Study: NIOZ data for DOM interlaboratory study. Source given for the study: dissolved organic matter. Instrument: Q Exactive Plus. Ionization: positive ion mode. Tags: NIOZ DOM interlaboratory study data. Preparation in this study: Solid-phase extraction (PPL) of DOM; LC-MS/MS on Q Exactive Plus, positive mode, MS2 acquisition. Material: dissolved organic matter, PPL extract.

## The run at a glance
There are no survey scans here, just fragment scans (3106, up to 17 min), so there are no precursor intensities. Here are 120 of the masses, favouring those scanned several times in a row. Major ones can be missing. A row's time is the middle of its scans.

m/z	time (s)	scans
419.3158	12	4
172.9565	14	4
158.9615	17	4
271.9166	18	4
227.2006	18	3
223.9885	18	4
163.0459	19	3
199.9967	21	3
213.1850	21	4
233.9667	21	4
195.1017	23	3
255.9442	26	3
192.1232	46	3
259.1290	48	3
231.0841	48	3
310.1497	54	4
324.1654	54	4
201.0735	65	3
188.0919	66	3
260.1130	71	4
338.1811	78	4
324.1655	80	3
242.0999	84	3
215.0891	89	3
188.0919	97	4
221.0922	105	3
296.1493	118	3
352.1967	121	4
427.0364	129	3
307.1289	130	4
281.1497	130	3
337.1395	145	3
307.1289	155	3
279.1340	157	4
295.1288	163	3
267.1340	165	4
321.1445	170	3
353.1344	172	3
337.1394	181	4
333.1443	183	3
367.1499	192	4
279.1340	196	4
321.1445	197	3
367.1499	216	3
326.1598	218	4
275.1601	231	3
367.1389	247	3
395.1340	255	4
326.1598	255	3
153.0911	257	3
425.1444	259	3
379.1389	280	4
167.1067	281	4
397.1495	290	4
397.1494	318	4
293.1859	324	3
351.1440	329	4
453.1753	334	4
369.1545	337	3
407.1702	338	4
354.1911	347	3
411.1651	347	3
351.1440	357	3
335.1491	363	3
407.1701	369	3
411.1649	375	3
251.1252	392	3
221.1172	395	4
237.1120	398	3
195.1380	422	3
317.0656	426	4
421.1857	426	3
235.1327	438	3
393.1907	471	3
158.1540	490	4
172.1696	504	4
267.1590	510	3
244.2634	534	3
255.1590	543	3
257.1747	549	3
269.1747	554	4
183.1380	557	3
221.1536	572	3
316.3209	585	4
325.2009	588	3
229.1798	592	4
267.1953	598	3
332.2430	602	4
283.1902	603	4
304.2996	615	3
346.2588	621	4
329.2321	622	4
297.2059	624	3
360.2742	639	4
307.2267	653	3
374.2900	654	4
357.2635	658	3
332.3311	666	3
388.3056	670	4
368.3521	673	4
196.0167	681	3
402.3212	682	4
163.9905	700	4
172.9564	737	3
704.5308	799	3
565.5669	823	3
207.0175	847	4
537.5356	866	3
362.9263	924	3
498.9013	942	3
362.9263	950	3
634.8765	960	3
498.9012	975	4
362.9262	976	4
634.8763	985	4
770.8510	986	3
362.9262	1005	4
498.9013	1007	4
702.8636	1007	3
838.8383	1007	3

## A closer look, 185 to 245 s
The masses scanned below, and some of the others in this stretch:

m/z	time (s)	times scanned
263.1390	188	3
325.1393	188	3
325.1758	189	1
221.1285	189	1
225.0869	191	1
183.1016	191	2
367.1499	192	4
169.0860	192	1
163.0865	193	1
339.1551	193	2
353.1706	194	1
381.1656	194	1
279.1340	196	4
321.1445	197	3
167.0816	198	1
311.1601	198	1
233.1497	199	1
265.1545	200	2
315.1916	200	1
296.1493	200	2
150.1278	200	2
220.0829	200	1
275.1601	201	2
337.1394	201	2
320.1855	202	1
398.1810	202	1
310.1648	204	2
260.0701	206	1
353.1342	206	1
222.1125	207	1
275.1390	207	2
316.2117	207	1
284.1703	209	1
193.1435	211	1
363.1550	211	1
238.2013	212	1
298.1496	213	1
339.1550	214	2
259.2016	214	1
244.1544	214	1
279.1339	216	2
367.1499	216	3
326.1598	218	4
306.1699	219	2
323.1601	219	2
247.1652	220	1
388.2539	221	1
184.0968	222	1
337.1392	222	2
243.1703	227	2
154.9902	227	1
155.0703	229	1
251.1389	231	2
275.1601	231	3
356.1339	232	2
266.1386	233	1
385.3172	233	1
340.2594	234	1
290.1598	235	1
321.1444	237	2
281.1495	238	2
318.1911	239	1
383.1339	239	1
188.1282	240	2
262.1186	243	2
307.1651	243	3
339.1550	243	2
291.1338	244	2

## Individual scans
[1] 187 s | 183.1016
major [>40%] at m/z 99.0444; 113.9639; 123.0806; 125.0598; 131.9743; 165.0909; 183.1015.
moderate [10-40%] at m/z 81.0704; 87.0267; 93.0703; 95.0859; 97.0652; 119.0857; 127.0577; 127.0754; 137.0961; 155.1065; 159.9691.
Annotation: C10H15O3+; most likely C10H14O3 as [M+H]+. No structure assigned.
Peak assignments: m/z 81.0704 C6H9+ loss of C4H6O3; m/z 93.0703 C7H9+ loss of C3H6O3; m/z 95.0859 C7H11+ loss of C3H4O3; m/z 97.0652 C6H9O+ loss of C4H6O2; m/z 99.0444 C5H7O2+ loss of C5H8O; m/z 119.0857 C9H11+ loss of CH2O2 + H2O; m/z 123.0806 C8H11O+ loss of C2H4O2; m/z 125.0598 C7H9O2+ loss of C3H6O; m/z 127.0754 C7H11O2+ loss of C3H4O; m/z 137.0961 C9H13O+ loss of CH2O2; m/z 155.1065 C9H15O2+ loss of CO; m/z 165.0909 C10H13O2+ loss of H2O; m/z 183.1015 C10H15O3+ (precursor)

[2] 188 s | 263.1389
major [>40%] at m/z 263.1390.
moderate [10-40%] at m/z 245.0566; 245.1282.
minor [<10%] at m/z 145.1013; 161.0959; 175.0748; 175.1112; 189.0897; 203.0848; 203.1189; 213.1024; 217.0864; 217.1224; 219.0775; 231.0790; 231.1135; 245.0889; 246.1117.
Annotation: C14H19N2O3+; most likely C14H18N2O3 as [M+H]+. No structure assigned. This scan alone may not settle the call.
Peak assignments: m/z 145.1013 C11H13+ loss of C3H6N2O3; m/z 161.0959 C11H13O+ loss of C3H6N2O2; m/z 203.1189 C12H15N2O+ loss of C2H4O2; m/z 213.1024 C13H13N2O+; m/z 217.0864 C13H13O3+ loss of CH6N2; m/z 219.0775 C11H11N2O3+ loss of C3H8; m/z 231.1135 C13H15N2O2+ loss of CH4O; m/z 245.1282 C14H17N2O2+ loss of H2O; m/z 263.1390 C14H19N2O3+ (precursor)

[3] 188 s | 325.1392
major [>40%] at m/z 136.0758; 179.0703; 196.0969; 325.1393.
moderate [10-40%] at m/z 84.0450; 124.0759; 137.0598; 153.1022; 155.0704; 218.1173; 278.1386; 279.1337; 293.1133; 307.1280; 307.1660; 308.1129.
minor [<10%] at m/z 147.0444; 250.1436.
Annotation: C15H21N2O6+; most likely C15H20N2O6 as [M+H]+. No structure assigned. Likely class: Carboxylic acids and derivatives.
Peak assignments: m/z 84.0450 C4H6NO+; m/z 124.0759 C7H10NO+; m/z 136.0758 C8H10NO+ loss of C7H11NO5; m/z 137.0598 C8H9O2+ loss of C7H12N2O4; m/z 147.0444 C9H7O2+ loss of C6H14N2O4; m/z 153.1022 C8H13N2O+ loss of C7H8O5; m/z 155.0704 C8H11O3+ loss of C7H10N2O3; m/z 179.0703 C10H11O3+ loss of C5H10N2O3; m/z 196.0969 C10H14NO3+ loss of C5H7NO3; m/z 218.1173 C13H16NO2+ loss of C2H5NO4; m/z 250.1436 C14H20NO3+ loss of CHNO3; m/z 293.1133 C14H17N2O5+ loss of CH4O; m/z 308.1129 C15H18NO6+ loss of NH3; m/z 325.1393 C15H21N2O6+ (precursor)
Candidates for C15H20N2O6 [M+H]+, with the chance of each: COC(=O)C(Cc1ccc(O)cc1)NC(=O)CCC(N)C(=O)O (in silico) 13%; other 87%

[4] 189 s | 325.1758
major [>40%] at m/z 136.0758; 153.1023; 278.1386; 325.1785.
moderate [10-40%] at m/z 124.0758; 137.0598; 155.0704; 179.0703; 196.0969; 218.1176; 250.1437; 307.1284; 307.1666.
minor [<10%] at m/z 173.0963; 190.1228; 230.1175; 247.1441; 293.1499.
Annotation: Ion formula C16H25N2O5+; adduct and structure open.
Peak assignments: m/z 124.0758 C7H10NO+; m/z 136.0758 C8H10NO+ loss of C8H15NO4; m/z 137.0598 C8H9O2+ loss of C8H16N2O3; m/z 153.1023 C8H13N2O+ loss of C8H12O4; m/z 155.0704 C8H11O3+ loss of C8H14N2O2; m/z 173.0963 C12H13O+ loss of C4H12N2O4; m/z 179.0703 C10H11O3+ loss of C6H14N2O2; m/z 190.1228 C12H16NO+ loss of C4H9NO4; m/z 196.0969 C10H14NO3+ loss of C6H11NO2; m/z 218.1176 C13H16NO2+ loss of C3H9NO3; m/z 230.1175 C14H16NO2+; m/z 247.1441 C14H19N2O2+ loss of C2H6O3; m/z 250.1437 C14H20NO3+ loss of C2H5NO2; m/z 278.1386 C15H20NO4+ loss of CH5NO; m/z 293.1499 C15H21N2O4+ loss of CH4O; m/z 307.1666 C16H23N2O4+ loss of H2O; m/z 325.1785 C16H25N2O5+ (precursor)

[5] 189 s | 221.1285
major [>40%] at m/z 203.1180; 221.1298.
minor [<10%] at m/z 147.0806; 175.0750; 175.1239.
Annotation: C12H17N2O2+; most likely C12H16N2O2 as [M+H]+. No structure assigned.
Peak assignments: m/z 147.0806 C10H11O+ loss of C2H6N2O; m/z 175.0750 C11H11O2+ loss of CH6N2; m/z 175.1239 C11H15N2+ loss of CH2O2; m/z 203.1180 C12H15N2O+ loss of H2O; m/z 221.1298 C12H17N2O2+ (precursor)

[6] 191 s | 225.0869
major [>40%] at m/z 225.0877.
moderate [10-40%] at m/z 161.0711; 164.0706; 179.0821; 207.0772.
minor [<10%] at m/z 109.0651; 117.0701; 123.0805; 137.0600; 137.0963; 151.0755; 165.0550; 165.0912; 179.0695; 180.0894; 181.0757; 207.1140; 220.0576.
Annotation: C10H13N2O4+; most likely C10H12N2O4 as [M+H]+. No structure assigned.
Peak assignments: m/z 109.0651 C7H9O+ loss of C3H4N2O3; m/z 117.0701 C9H9+ loss of CH4N2O4; m/z 123.0805 C8H11O+ loss of C2H2N2O3; m/z 137.0600 C8H9O2+ loss of C2H4N2O2; m/z 137.0963 C9H13O+ loss of CN2O3; m/z 151.0755 C9H11O2+ loss of CH2N2O2; m/z 161.0711 C9H9N2O+ loss of CH2O2 + H2O; m/z 164.0706 C9H10NO2+ loss of CH3NO2; m/z 165.0550 C9H9O3+ loss of CH4N2O; m/z 179.0821 C9H11N2O2+ loss of CH2O2; m/z 180.0894 C9H12N2O2+•; m/z 207.0772 C10H11N2O3+ loss of H2O; m/z 225.0877 C10H13N2O4+ (precursor)

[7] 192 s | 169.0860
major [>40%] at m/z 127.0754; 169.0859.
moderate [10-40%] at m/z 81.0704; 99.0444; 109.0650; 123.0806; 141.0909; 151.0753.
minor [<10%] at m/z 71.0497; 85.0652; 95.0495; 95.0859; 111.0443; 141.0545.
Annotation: Ion formula C9H13O3+; adduct and structure open.
Peak assignments: m/z 71.0497 C4H7O+ loss of C5H6O2; m/z 81.0704 C6H9+ loss of C3H4O3; m/z 85.0652 C5H9O+ loss of C4H4O2; m/z 95.0495 C6H7O+ loss of C3H6O2; m/z 95.0859 C7H11+ loss of C2H2O3; m/z 99.0444 C5H7O2+ loss of C4H6O; m/z 109.0650 C7H9O+ loss of C2H4O2; m/z 111.0443 C6H7O2+ loss of C3H6O; m/z 123.0806 C8H11O+ loss of CH2O2; m/z 127.0754 C7H11O2+ loss of C2H2O; m/z 141.0545 C7H9O3+ loss of C2H4; m/z 141.0909 C8H13O2+ loss of CO; m/z 151.0753 C9H11O2+ loss of H2O; m/z 169.0859 C9H13O3+ (precursor)

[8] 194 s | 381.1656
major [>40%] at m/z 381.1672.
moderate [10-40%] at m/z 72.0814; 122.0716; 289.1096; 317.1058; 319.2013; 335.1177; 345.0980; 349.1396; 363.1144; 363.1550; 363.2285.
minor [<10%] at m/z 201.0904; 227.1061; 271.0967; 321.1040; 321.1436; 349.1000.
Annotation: Tentative composition C18H25N2O7+. This scan alone may not settle the call.

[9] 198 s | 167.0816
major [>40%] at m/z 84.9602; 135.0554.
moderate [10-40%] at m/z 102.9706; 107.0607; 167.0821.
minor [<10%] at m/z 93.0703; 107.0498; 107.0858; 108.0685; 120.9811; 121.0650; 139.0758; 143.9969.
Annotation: C8H11N2O2+; most likely C8H10N2O2 as [M+H]+. No structure assigned.
Peak assignments: m/z 93.0703 C7H9+ loss of CH2N2O2; m/z 107.0498 C7H7O+ loss of CH4N2O; m/z 107.0607 C6H7N2+ loss of C2H4O2; m/z 135.0554 C7H7N2O+ loss of CH4O; m/z 167.0821 C8H11N2O2+ (precursor)

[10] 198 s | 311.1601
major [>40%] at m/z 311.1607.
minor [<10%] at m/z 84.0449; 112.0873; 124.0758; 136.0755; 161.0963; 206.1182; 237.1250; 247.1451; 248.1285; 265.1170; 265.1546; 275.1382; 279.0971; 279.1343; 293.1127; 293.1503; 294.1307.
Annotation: Tentative composition C15H23N2O5+. This scan alone may not settle the call.
Peak assignments: m/z 84.0449 C4H6NO+; m/z 124.0758 C7H10NO+ loss of C8H13NO4; m/z 136.0755 C8H10NO+ loss of C7H13NO4; m/z 161.0963 C11H13O+ loss of C4H10N2O4; m/z 206.1182 C12H16NO2+ loss of C3H7NO3; m/z 237.1250 C12H17N2O3+ loss of C3H6O2; m/z 247.1451 C14H19N2O2+ loss of CH2O2 + H2O; m/z 248.1285 C14H18NO3+ loss of CH5NO2; m/z 265.1546 C14H21N2O3+ loss of CH2O2; m/z 279.1343 C14H19N2O4+ loss of CH4O; m/z 293.1503 C15H21N2O4+ loss of H2O; m/z 311.1607 C15H23N2O5+ (precursor)

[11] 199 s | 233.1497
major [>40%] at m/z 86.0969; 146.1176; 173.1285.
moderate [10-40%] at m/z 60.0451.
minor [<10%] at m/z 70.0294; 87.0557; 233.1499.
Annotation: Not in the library, but it fragments like Serylleucine (CC(C)CC(NC(=O)C(N)CO)C(=O)O) offset by +14.0157 = +CH2. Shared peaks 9, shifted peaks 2. Formula C10H20N2O4, [M+H]+. Reads as one more CH2 (methylated form or homolog). Treat the relationship as a lead only.
Peak assignments: m/z 60.0451 C2H6NO+ loss of C8H15NO3; m/z 70.0294 C3H4NO+ loss of C7H17NO3; m/z 86.0969 C5H12N+ loss of C5H9NO4; m/z 87.0557 C3H7N2O+ loss of C7H14O3; m/z 146.1176 C7H16NO2+ loss of C3H5NO2; m/z 173.1285 C8H17N2O2+ loss of C2H4O2; m/z 233.1499 C10H21N2O4+ (precursor)

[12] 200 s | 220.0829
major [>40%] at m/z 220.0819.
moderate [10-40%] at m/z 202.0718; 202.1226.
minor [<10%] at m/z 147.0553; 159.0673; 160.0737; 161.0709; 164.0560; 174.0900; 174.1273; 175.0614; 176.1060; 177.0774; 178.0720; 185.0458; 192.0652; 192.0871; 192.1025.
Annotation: Neutral losses: H2O to 202.0718, H2O + NH3 to 185.0458, HNCO to 177.0774, CH3NO to 175.0614. By mass alone: 159.0673 C8H7N4+, 147.0553 C8H7N2O+.

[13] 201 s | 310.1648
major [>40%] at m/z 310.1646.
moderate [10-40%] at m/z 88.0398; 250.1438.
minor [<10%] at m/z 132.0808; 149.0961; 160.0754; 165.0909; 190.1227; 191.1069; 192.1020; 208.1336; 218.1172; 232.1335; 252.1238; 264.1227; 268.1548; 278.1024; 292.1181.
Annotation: Ion formula C16H24NO5+; adduct and structure open.
Peak assignments: m/z 88.0398 C3H6NO2+; m/z 132.0808 C9H10N+ loss of C7H14O5; m/z 149.0961 C10H13O+ loss of C6H11NO4; m/z 160.0754 C10H10NO+ loss of C6H14O4; m/z 165.0909 C10H13O2+ loss of C6H11NO3; m/z 190.1227 C12H16NO+ loss of C4H8O4; m/z 191.1069 C12H15O2+ loss of C4H9NO3; m/z 192.1020 C11H14NO2+ loss of C5H10O3; m/z 208.1336 C12H18NO2+ loss of C4H6O3; m/z 218.1172 C13H16NO2+ loss of C3H8O3; m/z 232.1335 C14H18NO2+ loss of C2H6O3; m/z 250.1438 C14H20NO3+ loss of C2H4O2; m/z 252.1238 C13H18NO4+ loss of C3H6O; m/z 268.1548 C14H22NO4+ loss of C2H2O; m/z 310.1646 C16H24NO5+ (precursor)

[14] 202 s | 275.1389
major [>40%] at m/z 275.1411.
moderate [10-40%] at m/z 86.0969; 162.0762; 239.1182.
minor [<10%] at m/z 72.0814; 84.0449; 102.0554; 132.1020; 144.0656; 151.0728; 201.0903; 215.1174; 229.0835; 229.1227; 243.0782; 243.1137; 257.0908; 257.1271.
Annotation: Ion formula C15H19N2O3+; adduct and structure open.
Peak assignments: m/z 72.0814 C4H10N+; m/z 84.0449 C4H6NO+ loss of C11H13NO2; m/z 86.0969 C5H12N+ loss of C10H7NO3; m/z 102.0554 C4H8NO2+ loss of C11H11NO; m/z 132.1020 C6H14NO2+ loss of C9H5NO; m/z 144.0656 C6H10NO3+ loss of C9H9N; m/z 239.1182 C15H15N2O+ loss of 2 H2O; m/z 243.1137 C14H15N2O2+ loss of CH4O; m/z 275.1411 C15H19N2O3+ (precursor)

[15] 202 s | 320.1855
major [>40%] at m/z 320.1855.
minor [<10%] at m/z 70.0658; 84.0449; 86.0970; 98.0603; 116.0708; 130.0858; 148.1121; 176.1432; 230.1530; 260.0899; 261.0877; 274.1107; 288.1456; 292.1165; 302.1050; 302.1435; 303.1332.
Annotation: C18H26NO4+; most likely C18H25NO4 as [M+H]+. No structure assigned.
Peak assignments: m/z 70.0658 C4H8N+; m/z 84.0449 C4H6NO+; m/z 86.0970 C5H12N+; m/z 98.0603 C5H8NO+; m/z 116.0708 C5H10NO2+; m/z 130.0858 C6H12NO2+ loss of C12H14O2; m/z 148.1121 C10H14N+ loss of C8H12O4; m/z 176.1432 C12H18N+ loss of C6H8O4; m/z 320.1855 C18H26NO4+ (precursor)

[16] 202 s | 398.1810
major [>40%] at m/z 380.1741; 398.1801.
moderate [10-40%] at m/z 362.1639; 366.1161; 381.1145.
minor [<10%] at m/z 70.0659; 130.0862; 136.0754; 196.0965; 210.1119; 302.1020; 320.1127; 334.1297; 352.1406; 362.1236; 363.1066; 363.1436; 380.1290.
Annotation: Neutral losses: C2H6O to 352.1406. By mass alone: 130.0862 C6H12NO2+.

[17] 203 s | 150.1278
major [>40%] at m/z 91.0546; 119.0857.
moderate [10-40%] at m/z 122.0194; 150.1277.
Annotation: Ion formula C10H16N+; adduct and structure open. Likely class: Benzene and substituted derivatives.
Peak assignments: m/z 91.0546 C7H7+ loss of C3H9N; m/z 119.0857 C9H11+ loss of CH5N; m/z 150.1277 C10H16N+ (precursor)

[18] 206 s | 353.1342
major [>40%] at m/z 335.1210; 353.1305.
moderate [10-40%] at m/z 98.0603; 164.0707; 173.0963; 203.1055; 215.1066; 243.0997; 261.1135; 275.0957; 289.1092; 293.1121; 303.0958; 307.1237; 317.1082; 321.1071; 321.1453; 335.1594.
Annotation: By mass alone: 98.0603 C5H8NO+.

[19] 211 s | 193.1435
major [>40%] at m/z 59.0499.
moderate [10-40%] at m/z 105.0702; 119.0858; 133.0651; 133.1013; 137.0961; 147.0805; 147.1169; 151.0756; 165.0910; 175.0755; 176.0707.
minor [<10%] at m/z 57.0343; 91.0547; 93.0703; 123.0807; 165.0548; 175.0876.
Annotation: C9H21O4+; most likely C9H20O4 as [M+H]+. No structure assigned.

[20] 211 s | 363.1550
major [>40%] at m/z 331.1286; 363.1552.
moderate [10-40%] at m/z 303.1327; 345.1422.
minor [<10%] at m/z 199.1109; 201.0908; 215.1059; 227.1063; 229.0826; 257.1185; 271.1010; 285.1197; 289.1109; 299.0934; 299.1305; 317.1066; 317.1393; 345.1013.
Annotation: Tentative composition C18H23N2O6+.

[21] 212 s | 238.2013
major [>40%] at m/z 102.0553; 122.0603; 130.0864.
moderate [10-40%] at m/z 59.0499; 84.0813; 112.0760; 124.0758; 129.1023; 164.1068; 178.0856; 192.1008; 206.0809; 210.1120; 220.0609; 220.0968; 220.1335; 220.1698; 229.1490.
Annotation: Unknown.

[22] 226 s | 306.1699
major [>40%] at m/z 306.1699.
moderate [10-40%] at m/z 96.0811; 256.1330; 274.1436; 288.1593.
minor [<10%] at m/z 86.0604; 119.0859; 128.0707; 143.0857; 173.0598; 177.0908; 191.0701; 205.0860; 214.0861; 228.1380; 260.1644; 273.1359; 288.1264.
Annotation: C17H24NO4+; most likely C17H23NO4 as [M+H]+. No structure assigned.
Peak assignments: m/z 86.0604 C4H8NO+; m/z 96.0811 C6H10N+; m/z 119.0859 C9H11+ loss of C8H13NO4; m/z 128.0707 C6H10NO2+ loss of C11H14O2; m/z 143.0857 C11H11+ loss of C6H13NO4; m/z 173.0598 C11H9O2+ loss of C6H15NO2; m/z 177.0908 C11H13O2+ loss of C6H11NO2; m/z 191.0701 C11H11O3+ loss of C6H13NO; m/z 205.0860 C12H13O3+ loss of C5H11NO; m/z 228.1380 C15H18NO+ loss of C2H6O3; m/z 256.1330 C16H18NO2+; m/z 260.1644 C16H22NO2+ loss of CH2O2; m/z 274.1436 C16H20NO3+ loss of CH4O; m/z 306.1699 C17H24NO4+ (precursor)

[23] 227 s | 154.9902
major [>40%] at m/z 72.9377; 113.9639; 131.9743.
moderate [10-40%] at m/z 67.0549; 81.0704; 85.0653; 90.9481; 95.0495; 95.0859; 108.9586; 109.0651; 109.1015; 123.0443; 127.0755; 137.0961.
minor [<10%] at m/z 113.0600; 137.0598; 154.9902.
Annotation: Reads as iron adduct ion (FeC4H7N2O+).

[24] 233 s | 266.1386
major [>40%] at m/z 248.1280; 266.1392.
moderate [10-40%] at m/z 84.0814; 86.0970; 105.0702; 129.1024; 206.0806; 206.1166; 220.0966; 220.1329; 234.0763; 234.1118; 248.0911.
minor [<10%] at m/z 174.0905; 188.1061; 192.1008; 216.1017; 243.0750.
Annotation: Ion formula C14H20NO4+; adduct and structure open. This scan alone may not settle the call.
Peak assignments: m/z 84.0814 C5H10N+ loss of C9H10O4; m/z 86.0970 C5H12N+ loss of C9H8O4; m/z 105.0702 C8H9+ loss of C6H11NO4; m/z 216.1017 C13H14NO2+; m/z 220.0966 C12H14NO3+ loss of C2H6O; m/z 220.1329 C13H18NO2+ loss of CH2O2; m/z 248.1280 C14H18NO3+ loss of H2O; m/z 266.1392 C14H20NO4+ (precursor)

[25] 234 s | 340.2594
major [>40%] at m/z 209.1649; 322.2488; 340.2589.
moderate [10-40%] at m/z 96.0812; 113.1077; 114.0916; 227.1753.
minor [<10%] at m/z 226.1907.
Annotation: Ion formula C18H34N3O3+; adduct and structure open. Likely class: Lactams.
Peak assignments: m/z 96.0812 C6H10N+; m/z 113.1077 C6H13N2+; m/z 114.0916 C6H12NO+; m/z 209.1649 C12H21N2O+ loss of C6H13NO2; m/z 227.1753 C12H23N2O2+ loss of C6H11NO; m/z 340.2589 C18H34N3O3+ (precursor)

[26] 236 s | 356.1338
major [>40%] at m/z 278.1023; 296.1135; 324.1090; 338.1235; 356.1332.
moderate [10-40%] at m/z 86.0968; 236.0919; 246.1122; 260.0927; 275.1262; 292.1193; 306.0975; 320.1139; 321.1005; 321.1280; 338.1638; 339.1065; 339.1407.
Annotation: C16H22NO8+; most likely C16H21NO8 as [M+H]+. No structure assigned.
Peak assignments: m/z 86.0968 C5H12N+; m/z 236.0919 C12H14NO4+ loss of C4H8O4; m/z 260.0927 C14H14NO4+; m/z 278.1023 C14H16NO5+ loss of C2H6O3; m/z 292.1193 C15H18NO5+ loss of CH2O2 + H2O; m/z 296.1135 C14H18NO6+ loss of C2H4O2; m/z 306.0975 C15H16NO6+; m/z 320.1139 C16H18NO6+ loss of 2 H2O; m/z 324.1090 C15H18NO7+ loss of CH4O; m/z 338.1235 C16H20NO7+ loss of H2O; m/z 356.1332 C16H22NO8+ (precursor)

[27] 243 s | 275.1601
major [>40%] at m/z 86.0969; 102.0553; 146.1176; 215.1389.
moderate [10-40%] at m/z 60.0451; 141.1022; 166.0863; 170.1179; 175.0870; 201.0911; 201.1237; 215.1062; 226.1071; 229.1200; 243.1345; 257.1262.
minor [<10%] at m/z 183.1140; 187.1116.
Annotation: C12H23N2O5+; most likely C12H22N2O5 as [M+H]+. No structure assigned. Likely class: Carboxylic acids and derivatives.
Peak assignments: m/z 60.0451 C2H6NO+; m/z 86.0969 C5H12N+ loss of C7H11NO5; m/z 102.0553 C4H8NO2+ loss of C8H15NO3; m/z 141.1022 C7H13N2O+ loss of C5H10O4; m/z 146.1176 C7H16NO2+ loss of C5H7NO3; m/z 166.0863 C9H12NO2+; m/z 170.1179 C9H16NO2+ loss of C3H7NO3; m/z 175.0870 C10H11N2O+; m/z 183.1140 C9H15N2O2+ loss of C3H8O3; m/z 201.1237 C9H17N2O3+ loss of C3H6O2; m/z 215.1389 C10H19N2O3+ loss of C2H4O2; m/z 226.1071 C11H16NO4+; m/z 243.1345 C11H19N2O4+ loss of CH4O; m/z 257.1262 C12H19NO5+•

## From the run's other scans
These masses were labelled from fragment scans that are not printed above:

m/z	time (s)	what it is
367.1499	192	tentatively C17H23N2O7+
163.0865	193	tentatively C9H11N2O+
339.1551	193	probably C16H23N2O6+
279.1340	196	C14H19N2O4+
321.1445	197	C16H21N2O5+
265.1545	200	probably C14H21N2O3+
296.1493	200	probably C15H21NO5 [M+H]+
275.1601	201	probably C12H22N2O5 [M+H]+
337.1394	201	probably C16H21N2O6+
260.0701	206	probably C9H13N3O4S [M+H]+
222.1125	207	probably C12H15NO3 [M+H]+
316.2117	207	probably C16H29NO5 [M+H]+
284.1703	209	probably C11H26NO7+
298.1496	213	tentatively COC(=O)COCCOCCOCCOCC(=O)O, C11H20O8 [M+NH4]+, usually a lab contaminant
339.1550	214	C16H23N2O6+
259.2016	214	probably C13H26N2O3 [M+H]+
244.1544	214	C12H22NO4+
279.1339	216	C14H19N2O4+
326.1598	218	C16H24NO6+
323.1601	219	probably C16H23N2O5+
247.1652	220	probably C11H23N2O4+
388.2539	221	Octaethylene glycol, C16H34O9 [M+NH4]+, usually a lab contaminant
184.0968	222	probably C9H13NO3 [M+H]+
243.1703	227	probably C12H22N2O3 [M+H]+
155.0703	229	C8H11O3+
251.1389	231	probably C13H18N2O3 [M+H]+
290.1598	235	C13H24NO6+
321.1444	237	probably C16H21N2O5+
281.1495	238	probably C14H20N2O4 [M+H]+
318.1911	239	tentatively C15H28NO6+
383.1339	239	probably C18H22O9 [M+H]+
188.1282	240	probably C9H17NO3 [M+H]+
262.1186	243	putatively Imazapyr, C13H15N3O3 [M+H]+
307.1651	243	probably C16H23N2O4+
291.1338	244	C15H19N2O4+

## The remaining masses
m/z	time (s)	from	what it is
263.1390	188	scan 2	probably C14H18N2O3 [M+H]+
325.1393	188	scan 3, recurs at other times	probably C15H20N2O6 [M+H]+ (perhaps background, or a peak's tail)
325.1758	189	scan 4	C16H25N2O5+
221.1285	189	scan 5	probably C12H16N2O2 [M+H]+
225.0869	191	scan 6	probably C10H12N2O4 [M+H]+
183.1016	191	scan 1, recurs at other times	probably C10H14O3 [M+H]+ (perhaps background, or a peak's tail)
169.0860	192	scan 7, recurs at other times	C9H13O3+ (perhaps background, or a peak's tail)
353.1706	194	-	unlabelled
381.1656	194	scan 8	tentatively C18H25N2O7+
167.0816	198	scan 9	probably C8H10N2O2 [M+H]+
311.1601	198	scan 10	tentatively C15H23N2O5+
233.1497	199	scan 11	probably C10H20N2O4 [M+H]+
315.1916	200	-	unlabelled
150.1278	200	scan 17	C10H16N+
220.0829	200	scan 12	unlabelled
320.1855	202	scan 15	probably C18H25NO4 [M+H]+
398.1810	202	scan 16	unlabelled
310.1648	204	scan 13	C16H24NO5+
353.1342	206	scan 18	unlabelled
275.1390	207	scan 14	C15H19N2O3+
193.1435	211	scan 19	probably C9H20O4 [M+H]+
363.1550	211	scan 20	tentatively C18H23N2O6+
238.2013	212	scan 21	unlabelled
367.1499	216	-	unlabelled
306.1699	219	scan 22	probably C17H23NO4 [M+H]+
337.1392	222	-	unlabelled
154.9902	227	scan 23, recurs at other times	probably an iron adduct ion (perhaps background, or a peak's tail)
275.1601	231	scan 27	probably C12H22N2O5 [M+H]+
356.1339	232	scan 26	probably C16H21NO8 [M+H]+
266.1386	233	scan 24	probably C14H20NO4+
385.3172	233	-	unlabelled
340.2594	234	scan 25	C18H34N3O3+
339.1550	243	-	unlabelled